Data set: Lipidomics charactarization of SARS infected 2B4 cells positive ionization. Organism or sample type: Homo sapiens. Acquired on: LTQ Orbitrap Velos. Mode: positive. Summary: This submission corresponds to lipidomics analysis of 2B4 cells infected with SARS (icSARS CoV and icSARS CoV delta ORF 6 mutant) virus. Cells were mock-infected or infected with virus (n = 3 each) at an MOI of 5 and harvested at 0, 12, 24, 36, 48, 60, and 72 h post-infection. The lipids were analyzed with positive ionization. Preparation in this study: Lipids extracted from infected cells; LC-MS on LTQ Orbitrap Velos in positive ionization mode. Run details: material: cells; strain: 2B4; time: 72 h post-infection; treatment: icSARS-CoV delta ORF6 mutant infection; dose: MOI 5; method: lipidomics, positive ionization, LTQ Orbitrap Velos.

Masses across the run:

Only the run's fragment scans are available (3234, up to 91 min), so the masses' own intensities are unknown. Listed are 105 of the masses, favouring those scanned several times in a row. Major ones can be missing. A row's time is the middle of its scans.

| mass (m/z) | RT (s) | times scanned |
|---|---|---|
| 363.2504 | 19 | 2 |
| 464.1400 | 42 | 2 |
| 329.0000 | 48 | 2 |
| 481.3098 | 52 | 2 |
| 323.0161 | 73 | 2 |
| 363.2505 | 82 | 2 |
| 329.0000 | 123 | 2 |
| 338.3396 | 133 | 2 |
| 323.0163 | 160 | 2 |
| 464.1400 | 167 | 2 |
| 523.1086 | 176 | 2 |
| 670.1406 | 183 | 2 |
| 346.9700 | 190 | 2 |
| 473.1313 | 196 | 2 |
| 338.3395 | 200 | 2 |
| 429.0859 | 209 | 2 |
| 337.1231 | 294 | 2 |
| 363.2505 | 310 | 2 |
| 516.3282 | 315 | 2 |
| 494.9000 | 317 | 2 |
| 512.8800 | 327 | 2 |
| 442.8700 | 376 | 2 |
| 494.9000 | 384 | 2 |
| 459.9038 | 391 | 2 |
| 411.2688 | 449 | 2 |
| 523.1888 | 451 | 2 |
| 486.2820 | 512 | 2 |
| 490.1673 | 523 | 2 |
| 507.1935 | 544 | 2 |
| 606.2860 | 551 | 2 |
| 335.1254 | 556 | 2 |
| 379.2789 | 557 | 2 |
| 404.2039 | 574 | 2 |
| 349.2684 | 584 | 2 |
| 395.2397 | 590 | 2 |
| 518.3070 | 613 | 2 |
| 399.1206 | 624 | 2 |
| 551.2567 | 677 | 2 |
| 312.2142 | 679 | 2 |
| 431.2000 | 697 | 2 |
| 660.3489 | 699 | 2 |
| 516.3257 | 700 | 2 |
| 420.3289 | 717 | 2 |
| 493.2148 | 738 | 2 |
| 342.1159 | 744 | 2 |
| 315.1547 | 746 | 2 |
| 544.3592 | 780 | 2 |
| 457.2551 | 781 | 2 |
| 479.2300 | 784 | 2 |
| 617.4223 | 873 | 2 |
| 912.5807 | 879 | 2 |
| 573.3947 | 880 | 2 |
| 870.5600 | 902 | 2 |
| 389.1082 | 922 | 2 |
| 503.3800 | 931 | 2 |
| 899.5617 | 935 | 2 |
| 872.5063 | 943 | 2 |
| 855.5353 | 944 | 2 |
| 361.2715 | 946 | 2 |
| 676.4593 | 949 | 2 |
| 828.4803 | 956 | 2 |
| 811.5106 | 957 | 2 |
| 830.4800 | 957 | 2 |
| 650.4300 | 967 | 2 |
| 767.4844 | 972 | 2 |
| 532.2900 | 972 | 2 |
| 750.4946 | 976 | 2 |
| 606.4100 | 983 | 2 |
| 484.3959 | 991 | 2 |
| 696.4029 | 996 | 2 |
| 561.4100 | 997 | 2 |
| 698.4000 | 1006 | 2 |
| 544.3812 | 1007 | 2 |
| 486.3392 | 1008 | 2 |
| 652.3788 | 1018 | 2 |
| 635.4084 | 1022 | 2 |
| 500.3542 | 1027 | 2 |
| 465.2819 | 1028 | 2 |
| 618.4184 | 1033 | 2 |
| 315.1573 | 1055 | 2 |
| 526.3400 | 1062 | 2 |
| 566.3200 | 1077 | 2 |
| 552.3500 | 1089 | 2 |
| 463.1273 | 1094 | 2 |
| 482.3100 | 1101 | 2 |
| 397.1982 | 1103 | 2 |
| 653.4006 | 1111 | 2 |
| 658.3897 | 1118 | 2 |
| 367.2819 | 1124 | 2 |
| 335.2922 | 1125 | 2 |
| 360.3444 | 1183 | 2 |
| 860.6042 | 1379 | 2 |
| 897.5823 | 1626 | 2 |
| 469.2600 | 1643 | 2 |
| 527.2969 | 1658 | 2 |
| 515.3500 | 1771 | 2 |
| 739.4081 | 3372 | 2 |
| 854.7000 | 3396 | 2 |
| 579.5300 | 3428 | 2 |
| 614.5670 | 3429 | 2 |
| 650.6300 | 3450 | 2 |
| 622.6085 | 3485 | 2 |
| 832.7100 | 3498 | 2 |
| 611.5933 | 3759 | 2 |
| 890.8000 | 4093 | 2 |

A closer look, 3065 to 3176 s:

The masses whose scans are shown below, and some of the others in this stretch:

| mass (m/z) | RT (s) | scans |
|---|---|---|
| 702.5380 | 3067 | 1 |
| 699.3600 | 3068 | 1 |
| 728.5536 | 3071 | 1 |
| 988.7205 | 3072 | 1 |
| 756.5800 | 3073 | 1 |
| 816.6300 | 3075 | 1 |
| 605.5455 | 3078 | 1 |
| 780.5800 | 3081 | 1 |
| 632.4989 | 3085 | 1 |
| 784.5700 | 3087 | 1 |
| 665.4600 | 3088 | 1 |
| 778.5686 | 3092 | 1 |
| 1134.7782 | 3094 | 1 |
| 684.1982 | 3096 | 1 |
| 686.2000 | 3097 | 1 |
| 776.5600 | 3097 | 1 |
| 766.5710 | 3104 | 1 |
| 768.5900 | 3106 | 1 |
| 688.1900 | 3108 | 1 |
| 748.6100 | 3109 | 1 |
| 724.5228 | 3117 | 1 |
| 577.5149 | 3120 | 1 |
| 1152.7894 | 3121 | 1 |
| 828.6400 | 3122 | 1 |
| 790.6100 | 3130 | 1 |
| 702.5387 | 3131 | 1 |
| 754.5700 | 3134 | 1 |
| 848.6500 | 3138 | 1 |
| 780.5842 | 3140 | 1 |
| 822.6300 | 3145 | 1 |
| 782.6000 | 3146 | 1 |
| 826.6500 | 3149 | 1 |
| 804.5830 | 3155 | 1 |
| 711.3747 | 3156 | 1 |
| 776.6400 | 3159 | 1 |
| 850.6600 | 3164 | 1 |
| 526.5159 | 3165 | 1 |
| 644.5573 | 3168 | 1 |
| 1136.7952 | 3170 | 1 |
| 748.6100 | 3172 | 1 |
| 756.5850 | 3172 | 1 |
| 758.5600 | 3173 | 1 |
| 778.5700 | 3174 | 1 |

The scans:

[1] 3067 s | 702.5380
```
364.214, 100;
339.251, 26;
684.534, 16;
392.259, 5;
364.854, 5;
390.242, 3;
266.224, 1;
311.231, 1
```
Ion formula probably C39H77NO7P+. A better scan would help confirm this. Confidence 0.85.
Annotated peaks: 684.534: C39H75NO6P+ (loss of H2O); 339.251: C20H35O4+

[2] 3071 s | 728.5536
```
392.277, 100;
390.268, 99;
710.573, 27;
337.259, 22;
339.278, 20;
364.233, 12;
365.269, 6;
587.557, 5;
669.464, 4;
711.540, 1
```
Ion formula probably C41H79NO7P+. A better scan would help confirm this. Confidence 0.87.
Annotated peaks: 392.277: C23H38NO4+; 365.269: C22H37O4+

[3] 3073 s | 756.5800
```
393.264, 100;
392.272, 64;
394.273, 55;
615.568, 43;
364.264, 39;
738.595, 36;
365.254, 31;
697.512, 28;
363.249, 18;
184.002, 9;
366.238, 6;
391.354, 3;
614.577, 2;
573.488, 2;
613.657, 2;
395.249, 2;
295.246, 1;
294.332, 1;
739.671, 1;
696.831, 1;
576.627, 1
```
Formula candidates: C43H83NO7P+, score 0.11. Mass differences fit C3H9N to 697.512, C2H8NO4P to 615.568.

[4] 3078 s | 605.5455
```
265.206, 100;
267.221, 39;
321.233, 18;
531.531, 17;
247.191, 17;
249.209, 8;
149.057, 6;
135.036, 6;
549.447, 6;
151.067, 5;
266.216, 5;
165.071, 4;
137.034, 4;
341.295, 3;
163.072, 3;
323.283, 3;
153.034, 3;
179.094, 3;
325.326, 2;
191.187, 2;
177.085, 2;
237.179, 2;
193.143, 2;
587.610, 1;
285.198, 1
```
Composition C39H73O4+; not identified further. A better scan would help confirm this.

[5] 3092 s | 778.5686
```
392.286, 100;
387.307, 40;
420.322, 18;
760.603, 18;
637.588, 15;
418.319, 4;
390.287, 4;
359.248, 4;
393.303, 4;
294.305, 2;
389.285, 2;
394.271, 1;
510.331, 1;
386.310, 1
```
Ion formula probably C45H81NO7P+. Confidence 0.59.
Annotated peaks: 392.286: C20H43NO4P+

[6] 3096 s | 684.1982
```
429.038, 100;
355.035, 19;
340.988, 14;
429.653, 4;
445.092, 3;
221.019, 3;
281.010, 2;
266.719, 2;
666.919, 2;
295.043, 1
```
Reads as siloxane background ion. A better scan would help confirm this. Confidence 0.92.

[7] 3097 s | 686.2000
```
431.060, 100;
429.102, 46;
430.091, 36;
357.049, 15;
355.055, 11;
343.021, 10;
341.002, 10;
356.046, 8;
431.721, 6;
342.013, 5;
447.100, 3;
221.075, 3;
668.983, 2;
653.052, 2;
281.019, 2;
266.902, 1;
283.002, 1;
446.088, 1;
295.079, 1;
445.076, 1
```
Reads as siloxane background ion. A better scan would help confirm this. Confidence 0.93.

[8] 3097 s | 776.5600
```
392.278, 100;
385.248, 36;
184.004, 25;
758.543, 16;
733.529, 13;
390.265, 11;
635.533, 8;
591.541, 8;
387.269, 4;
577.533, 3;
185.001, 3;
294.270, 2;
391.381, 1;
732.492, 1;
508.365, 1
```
Ion formula probably C45H79NO7P+. A better scan would help confirm this. Confidence 0.58.
Annotated peaks: 758.543: C45H77NO6P+ (loss of H2O); 392.278: C23H38NO4+; 390.265: C23H36NO4+

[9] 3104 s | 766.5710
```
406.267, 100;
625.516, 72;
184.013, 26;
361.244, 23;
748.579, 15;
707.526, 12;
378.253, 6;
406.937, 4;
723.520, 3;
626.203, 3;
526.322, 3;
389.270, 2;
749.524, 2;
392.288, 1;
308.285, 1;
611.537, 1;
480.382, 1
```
Ion formula probably C44H81NO7P+. A better scan would help confirm this. Confidence 0.66.
Annotated peaks: 707.526: C42H76O6P+ (loss of C2H5NO)

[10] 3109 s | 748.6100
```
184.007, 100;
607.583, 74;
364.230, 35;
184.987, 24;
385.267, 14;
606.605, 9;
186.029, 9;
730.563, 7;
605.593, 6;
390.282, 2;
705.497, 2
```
Ion formula probably C42H87NO7P+. A better scan would help confirm this.

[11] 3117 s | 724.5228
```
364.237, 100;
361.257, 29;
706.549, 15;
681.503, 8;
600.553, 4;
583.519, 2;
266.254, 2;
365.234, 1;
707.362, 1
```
Ion formula probably C41H75NO7P+. A better scan would help confirm this. Confidence 0.70.

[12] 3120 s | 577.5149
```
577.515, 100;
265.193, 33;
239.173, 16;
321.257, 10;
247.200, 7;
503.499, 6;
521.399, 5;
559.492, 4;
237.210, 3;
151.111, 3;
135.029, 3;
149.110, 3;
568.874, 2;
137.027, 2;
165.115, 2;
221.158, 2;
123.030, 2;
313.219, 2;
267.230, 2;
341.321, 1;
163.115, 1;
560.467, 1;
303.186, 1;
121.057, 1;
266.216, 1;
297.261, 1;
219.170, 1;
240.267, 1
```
Ion formula probably C37H69O4+. A better scan would help confirm this.

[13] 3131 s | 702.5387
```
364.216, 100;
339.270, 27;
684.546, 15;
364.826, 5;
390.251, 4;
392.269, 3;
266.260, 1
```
Formula candidates: C39H77NO7P+, score 0.25.

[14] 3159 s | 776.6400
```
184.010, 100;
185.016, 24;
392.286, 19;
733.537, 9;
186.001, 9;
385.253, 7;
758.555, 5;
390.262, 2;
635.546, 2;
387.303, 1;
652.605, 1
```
Ion formula probably C44H91NO7P+. A better scan would help confirm this. Much of the strong signal is not assigned to this ion.

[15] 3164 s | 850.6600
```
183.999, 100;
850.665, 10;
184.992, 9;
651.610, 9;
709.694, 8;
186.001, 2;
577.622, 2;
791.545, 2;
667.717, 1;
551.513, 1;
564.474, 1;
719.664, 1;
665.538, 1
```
A weak lead: PC 42:3, C50H94NO8P, [M+H-H2O]+. A better scan would help confirm this. Confidence 0.64.
Annotated peaks: 850.665: precursor; 183.999: C3H7NO6P+

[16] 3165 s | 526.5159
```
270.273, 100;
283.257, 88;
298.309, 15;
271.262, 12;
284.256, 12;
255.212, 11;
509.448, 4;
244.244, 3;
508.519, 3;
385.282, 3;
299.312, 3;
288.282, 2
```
Composition C33H68NO3+; not identified further. A better scan would help confirm this.

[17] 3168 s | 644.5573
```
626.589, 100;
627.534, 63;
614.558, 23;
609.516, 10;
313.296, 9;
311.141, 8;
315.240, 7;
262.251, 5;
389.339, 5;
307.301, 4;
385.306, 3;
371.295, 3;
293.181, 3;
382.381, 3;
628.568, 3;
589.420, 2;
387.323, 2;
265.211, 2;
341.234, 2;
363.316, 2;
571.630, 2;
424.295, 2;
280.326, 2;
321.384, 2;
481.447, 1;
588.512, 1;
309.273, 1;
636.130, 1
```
Ion formula probably C41H74NO4+. A better scan would help confirm this. Much of the strong signal is not assigned to this ion.

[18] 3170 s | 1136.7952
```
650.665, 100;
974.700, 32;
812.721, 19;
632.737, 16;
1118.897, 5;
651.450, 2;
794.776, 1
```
C60H114NO18+; most likely C60H113NO18 as [M+H]+. No structure assigned. A better scan would help confirm this. Confidence 0.76.
Chance of each structure for C60H113NO18 [M+H]+: 19% CCCCCCCCCCCCCC=CC(O)C(COC1OC(CO)C(OC2OC(CO)C(OC3OC(CO)C(O)C(O)C3O)C(O)C2O)C(O)C1O)NC(=O)CCCCCCCCCCCCCCCCCCCCCCC; 5% Gb3Cer d18:0/24:1, CCCCCCCCC=CCCCCCCCCCCCCCC(=O)NC(COC1OC(CO)C(OC2OC(CO)C(OC3OC(CO)C(O)C(O)C3O)C(O)C2O)C(O)C1O)C(O)CCCCCCCCCCCCCCC; 4% CCCCCCCCCCCCCC=CC(O)C(COC1OC(CO)C(O)C(OC2OC(CO)C(O)C(O)C2O)C1OC1OC(CO)C(O)C(O)C1O)NC(=O)CCCCCCCCCCCCCCCCCCCCCCC; 4% iGb3Cer d18:0/24:1, CCCCCCCCC=CCCCCCCCCCCCCCC(=O)NC(COC1OC(CO)C(OC2OC(CO)C(O)C(OC3OC(CO)C(O)C(O)C3O)C2O)C(O)C1O)C(O)CCCCCCCCCCCCCCC; 68% something else

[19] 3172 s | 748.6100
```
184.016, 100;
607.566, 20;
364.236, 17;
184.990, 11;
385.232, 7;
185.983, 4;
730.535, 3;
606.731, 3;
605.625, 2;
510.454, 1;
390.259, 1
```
Ion formula probably C42H87NO7P+. A better scan would help confirm this. Confidence 0.66.
Annotated peaks: 607.566: C39H75O4+; 184.016: C7H7NO3P+

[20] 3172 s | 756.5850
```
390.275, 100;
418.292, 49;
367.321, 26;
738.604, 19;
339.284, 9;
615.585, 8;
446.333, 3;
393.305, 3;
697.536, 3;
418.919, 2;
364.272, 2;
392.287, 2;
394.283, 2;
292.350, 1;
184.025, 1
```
Ion formula probably C43H83NO7P+. Confidence 0.87. Likely class: Glycerophospholipids.
Annotated peaks: 367.321: C23H43O3+; 339.284: C21H39O3+

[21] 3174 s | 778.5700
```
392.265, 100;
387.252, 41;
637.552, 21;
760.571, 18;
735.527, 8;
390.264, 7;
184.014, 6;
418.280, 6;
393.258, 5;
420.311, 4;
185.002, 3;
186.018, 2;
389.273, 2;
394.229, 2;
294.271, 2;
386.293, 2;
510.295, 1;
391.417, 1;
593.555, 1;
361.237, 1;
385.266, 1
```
Composition C45H81NO7P+; not identified further. A better scan would help confirm this.

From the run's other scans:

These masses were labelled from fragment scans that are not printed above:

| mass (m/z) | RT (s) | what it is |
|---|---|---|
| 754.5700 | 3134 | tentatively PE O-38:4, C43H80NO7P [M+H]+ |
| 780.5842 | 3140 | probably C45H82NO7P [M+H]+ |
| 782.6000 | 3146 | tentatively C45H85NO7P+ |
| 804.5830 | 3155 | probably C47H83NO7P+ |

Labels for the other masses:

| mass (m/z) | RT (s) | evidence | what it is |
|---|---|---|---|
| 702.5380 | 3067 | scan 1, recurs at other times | tentatively C39H77NO7P+ (perhaps background, or a peak's tail) |
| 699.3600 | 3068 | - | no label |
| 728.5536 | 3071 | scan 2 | tentatively C41H79NO7P+ |
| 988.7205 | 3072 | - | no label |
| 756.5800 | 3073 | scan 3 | no label |
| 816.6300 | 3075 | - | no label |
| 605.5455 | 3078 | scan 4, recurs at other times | probably C39H73O4+ (perhaps background, or a peak's tail) |
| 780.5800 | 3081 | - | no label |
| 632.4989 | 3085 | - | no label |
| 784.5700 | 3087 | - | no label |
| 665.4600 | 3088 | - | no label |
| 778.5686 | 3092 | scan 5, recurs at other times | tentatively C45H81NO7P+ (perhaps background, or a peak's tail) |
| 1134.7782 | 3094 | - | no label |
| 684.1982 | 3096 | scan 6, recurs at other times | probably a siloxane background ion (perhaps background, or a peak's tail) |
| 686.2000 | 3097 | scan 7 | probably a siloxane background ion |
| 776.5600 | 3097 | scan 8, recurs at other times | tentatively C45H79NO7P+ (perhaps background, or a peak's tail) |
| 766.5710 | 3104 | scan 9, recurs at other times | tentatively C44H81NO7P+ (perhaps background, or a peak's tail) |
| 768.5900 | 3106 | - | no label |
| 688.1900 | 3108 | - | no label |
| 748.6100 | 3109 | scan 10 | tentatively C42H87NO7P+ |
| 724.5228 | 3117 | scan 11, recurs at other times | tentatively C41H75NO7P+ (perhaps background, or a peak's tail) |
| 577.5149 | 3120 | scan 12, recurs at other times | tentatively C37H69O4+ (perhaps background, or a peak's tail) |
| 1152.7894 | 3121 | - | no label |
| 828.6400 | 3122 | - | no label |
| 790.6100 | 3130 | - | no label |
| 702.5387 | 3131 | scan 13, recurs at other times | no label (perhaps background, or a peak's tail) |
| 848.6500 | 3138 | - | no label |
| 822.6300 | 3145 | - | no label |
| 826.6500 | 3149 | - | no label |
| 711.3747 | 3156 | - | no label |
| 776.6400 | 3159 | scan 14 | tentatively C44H91NO7P+ (the spectrum may be mixed) |
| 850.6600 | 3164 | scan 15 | tentatively PC 42:3, C50H94NO8P [M+H-H2O]+ |
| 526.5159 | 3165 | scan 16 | probably C33H68NO3+ |
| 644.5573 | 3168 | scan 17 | tentatively C41H74NO4+ (the spectrum may be mixed) |
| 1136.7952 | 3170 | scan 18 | probably C60H113NO18 [M+H]+ |
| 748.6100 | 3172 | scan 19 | tentatively C42H87NO7P+ |
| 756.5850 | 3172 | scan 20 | tentatively C43H83NO7P+ |
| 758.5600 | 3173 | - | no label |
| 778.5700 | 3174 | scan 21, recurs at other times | probably C45H81NO7P+ (perhaps background, or a peak's tail) |